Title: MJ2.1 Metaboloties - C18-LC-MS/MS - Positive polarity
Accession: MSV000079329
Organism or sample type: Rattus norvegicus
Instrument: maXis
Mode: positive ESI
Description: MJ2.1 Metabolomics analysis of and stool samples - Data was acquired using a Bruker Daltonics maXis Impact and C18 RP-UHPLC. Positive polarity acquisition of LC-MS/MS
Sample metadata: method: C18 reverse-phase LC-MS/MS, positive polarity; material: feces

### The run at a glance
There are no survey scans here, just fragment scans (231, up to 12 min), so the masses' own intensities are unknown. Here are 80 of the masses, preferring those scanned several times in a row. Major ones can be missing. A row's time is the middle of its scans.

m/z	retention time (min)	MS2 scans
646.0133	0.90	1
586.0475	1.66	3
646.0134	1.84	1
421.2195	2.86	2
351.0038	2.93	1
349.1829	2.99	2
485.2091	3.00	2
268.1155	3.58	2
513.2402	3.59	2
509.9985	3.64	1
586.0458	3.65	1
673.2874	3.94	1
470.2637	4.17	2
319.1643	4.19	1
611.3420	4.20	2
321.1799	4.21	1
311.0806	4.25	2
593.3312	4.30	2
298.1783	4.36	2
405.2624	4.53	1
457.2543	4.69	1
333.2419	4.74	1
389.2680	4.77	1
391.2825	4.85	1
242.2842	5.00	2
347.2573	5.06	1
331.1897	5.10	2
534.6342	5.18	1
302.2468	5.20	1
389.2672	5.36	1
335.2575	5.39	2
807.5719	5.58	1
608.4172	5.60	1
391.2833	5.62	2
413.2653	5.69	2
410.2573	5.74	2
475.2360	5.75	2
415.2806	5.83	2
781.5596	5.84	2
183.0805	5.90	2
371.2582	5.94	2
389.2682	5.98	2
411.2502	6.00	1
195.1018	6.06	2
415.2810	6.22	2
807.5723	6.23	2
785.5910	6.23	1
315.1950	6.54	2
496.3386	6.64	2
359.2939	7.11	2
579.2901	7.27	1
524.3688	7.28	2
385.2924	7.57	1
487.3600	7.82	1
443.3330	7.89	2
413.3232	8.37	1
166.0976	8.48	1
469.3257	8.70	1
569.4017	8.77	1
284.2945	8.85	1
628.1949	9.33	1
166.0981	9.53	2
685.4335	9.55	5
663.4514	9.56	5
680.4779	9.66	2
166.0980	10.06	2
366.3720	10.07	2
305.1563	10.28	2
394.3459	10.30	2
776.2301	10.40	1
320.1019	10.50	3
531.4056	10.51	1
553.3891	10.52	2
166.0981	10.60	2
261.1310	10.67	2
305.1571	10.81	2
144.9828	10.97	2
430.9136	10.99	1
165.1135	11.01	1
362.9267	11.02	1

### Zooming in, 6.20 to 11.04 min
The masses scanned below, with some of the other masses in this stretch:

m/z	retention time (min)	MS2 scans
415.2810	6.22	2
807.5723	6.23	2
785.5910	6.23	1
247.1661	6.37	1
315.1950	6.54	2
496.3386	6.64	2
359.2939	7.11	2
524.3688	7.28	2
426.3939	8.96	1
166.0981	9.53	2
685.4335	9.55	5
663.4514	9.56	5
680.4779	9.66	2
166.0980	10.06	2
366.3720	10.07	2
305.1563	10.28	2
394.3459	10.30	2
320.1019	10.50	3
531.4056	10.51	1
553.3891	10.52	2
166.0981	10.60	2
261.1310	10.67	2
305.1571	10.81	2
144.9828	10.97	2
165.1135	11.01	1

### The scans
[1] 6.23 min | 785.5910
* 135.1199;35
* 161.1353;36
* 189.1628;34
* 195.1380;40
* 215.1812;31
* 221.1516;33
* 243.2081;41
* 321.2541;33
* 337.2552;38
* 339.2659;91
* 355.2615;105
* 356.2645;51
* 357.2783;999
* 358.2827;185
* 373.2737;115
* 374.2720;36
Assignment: The ion is C48H81O8+. This scan alone may not settle the call. Confidence 0.96.
Annotated peaks: 195.1380 = C12H19O2+; 355.2615 = C24H35O2+; 357.2783 = C24H37O2+; 373.2737 = C24H37O3+

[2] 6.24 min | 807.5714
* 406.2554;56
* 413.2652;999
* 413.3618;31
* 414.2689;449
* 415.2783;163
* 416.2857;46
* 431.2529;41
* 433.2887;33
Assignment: The ion is C48H80NaO8+. This scan alone may not settle the call. Confidence 0.96.
Annotated peaks: 413.2652 = C24H38NaO4+

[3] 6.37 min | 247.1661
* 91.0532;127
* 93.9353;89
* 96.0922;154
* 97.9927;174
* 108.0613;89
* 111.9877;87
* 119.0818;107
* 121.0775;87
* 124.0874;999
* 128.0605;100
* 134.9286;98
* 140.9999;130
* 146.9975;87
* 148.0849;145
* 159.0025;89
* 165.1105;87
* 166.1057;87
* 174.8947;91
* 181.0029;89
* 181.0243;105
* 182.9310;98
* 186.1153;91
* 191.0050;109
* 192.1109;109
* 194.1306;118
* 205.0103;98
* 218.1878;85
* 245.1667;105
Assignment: Tentative composition C12H19N6+. This spectrum alone may not be enough to confirm it.

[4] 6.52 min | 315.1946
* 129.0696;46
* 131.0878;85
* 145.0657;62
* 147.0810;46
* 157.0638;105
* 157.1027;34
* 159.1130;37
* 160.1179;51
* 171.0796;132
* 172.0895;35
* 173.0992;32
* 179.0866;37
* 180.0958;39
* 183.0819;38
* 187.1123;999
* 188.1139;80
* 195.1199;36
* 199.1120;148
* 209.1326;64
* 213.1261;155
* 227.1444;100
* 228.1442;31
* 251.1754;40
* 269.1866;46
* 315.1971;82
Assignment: [M+H]+ of C20H26O3; a weak lead is CC(C)c1ccc2c(c1)C(=O)CC1C(C)(C(=O)O)CCCC21C or something close to it. This scan alone may not settle the call. Confidence 0.51.
Chance of each structure for C20H26O3 [M+H]+: 33% CC(C)c1ccc2c(c1)C(=O)CC1C(C)(C(=O)O)CCCC21C; 67% not listed
Annotated peaks: 129.0696 = C10H9+; 145.0657 = C10H9O+; 147.0810 = C10H11O+; 171.0796 = C12H11O+; 187.1123 = C13H15O+; 199.1120 = C14H15O+; 209.1326 = C16H17+; 315.1971 = C20H27O3+ precursor

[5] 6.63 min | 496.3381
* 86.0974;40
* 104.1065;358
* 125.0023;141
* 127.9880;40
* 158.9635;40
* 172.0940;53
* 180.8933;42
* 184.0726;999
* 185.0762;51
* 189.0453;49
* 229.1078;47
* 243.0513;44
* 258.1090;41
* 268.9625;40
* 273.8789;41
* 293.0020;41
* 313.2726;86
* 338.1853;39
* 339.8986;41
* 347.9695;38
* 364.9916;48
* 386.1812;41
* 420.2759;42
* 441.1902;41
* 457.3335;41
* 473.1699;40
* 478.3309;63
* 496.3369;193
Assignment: LPC 16:0, C24H50NO7P, [M+H]+; lysophosphatidylcholine by its class-specific fragments. Branching and the place of the chain on the backbone are not determined.
Annotated peaks: 86.0974 = C5H12N+; 104.1065 = C5H14NO+; 184.0726 = C5H15NO4P+; 258.1090 = C8H21NO6P+; 313.2726 = C19H37O3+; 478.3309 = C24H49NO6P+ (loss of H2O); 496.3369 = C24H51NO7P+ precursor

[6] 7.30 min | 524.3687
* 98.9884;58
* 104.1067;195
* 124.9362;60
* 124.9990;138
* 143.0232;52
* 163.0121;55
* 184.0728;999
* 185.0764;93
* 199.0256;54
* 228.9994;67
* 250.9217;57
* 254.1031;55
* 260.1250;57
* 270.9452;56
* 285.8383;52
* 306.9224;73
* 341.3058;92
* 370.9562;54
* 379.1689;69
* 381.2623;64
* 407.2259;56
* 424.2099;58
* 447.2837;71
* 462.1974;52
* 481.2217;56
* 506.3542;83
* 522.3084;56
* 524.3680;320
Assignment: Lipid: LPC 18:0 (C26H54NO7P, [M+H]+). The spectrum gives chain length, not branching or attachment site.
Annotated peaks: 104.1067 = C5H14NO+; 124.9990 = C2H6O4P+; 184.0728 = C5H15NO4P+; 260.1250 = C8H23NO6P+; 341.3058 = C21H41O3+; 524.3680 = C26H55NO7P+ precursor

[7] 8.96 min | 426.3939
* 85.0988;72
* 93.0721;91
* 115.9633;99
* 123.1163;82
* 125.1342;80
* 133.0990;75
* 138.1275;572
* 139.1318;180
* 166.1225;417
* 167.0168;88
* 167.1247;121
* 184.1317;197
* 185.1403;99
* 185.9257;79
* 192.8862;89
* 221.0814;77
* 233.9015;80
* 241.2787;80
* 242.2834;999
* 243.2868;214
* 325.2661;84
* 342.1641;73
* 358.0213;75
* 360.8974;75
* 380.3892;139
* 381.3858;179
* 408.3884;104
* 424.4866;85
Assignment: The ion is C26H52NO3+. Confidence 0.96.
Annotated peaks: 123.1163 = C9H15+; 138.1275 = C9H16N+; 166.1225 = C10H16NO+; 242.2834 = C16H36N+; 380.3892 = C25H50NO+ (loss of CH2O2)

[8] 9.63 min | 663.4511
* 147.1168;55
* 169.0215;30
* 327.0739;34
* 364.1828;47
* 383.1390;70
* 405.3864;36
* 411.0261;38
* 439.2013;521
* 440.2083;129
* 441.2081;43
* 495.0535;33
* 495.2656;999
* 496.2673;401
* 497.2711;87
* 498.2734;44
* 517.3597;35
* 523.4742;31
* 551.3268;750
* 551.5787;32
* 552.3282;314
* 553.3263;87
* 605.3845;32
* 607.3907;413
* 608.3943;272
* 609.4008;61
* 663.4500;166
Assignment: Level 2: Tris(2,4-di-tert-butylphenyl)phosphate | C42H63O4P | [M+H]+ | CC(C)(C)c1ccc(OP(=O)(Oc2ccc(C(C)(C)C)cc2C(C)(C)C)Oc2ccc(C(C)(C)C)cc2C(C)(C)C)c(C(C)(C)C)c1.
Annotated peaks: 383.1390 = C22H24O4P+; 439.2013 = C26H32O4P+; 495.2656 = C30H40O4P+; 551.3268 = C34H48O4P+; 607.3907 = C38H56O4P+ (loss of C4H8); 663.4500 = C42H64O4P+ precursor

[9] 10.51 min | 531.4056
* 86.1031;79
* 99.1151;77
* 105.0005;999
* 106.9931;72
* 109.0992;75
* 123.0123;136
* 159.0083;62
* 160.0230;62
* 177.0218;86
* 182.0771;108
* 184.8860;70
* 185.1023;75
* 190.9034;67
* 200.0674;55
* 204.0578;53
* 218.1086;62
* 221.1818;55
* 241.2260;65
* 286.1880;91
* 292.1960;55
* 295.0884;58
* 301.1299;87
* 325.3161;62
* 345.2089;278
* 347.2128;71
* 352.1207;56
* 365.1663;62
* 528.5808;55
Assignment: Tentative composition C30H59O5S+. Confidence 0.66.
Annotated peaks: 105.0005 = C3H5O2S+; 177.0218 = C6H9O4S+; 345.2089 = C18H33O4S+

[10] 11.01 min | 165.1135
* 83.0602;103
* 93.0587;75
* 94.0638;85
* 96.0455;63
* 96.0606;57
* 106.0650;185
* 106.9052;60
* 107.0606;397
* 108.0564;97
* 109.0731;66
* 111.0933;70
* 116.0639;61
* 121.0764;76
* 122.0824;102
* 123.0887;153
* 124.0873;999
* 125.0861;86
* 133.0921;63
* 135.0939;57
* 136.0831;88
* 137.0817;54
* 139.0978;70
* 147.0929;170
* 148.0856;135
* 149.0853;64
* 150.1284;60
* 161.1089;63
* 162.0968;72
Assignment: The ion is C8H13N4+. Confidence 0.95.
Annotated peaks: 83.0602 = C4H7N2+ (loss of C4H6N2); 106.0650 = C7H8N+ (loss of CH5N3); 107.0606 = C6H7N2+ (loss of C2H6N2); 108.0564 = C5H6N3+ (loss of C3H7N); 121.0764 = C7H9N2+ (loss of CH4N2); 124.0873 = C6H10N3+ (loss of C2H3N); 137.0817 = C6H9N4+ (loss of C2H4); 139.0978 = C6H11N4+ (loss of C2H2)

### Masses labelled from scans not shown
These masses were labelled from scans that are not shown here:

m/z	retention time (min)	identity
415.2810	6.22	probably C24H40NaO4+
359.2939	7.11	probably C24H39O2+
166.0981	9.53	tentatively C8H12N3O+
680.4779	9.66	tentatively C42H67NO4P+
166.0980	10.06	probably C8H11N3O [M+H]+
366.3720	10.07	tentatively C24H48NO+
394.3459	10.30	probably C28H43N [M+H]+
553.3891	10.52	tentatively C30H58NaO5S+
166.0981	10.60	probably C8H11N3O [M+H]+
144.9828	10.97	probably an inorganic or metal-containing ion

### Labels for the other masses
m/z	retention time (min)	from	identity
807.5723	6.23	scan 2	probably C48H80NaO8+
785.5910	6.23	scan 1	probably C48H81O8+
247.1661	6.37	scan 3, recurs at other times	tentatively C12H19N6+ (perhaps background, or a peak's tail)
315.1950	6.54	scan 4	tentatively CC(C)c1ccc2c(c1)C(=O)CC1C(C)(C(=O)O)CCCC21C or an isomer, C20H26O3 [M+H]+
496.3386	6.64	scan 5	LPC 16:0, C24H50NO7P [M+H]+
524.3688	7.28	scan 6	LPC 18:0, C26H54NO7P [M+H]+
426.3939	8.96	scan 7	C26H52NO3+
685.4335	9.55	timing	probably [M+Na]+ of the molecule that gives 663.4514 (putatively Tris(2,4-di-tert-butylphenyl)phosphate), usually a lab contaminant
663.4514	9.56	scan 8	putatively Tris(2,4-di-tert-butylphenyl)phosphate, C42H63O4P [M+H]+, usually a lab contaminant
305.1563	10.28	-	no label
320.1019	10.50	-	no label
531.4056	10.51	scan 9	tentatively C30H59O5S+
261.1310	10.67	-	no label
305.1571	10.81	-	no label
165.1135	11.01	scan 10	C8H13N4+

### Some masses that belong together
- At 9.56 min, 2 masses probably come from one molecule, putatively Tris(2,4-di-tert-butylphenyl)phosphate (C42H63O4P), usually a lab contaminant: 663.4514 [M+H]+ and 685.4335 [M+Na]+.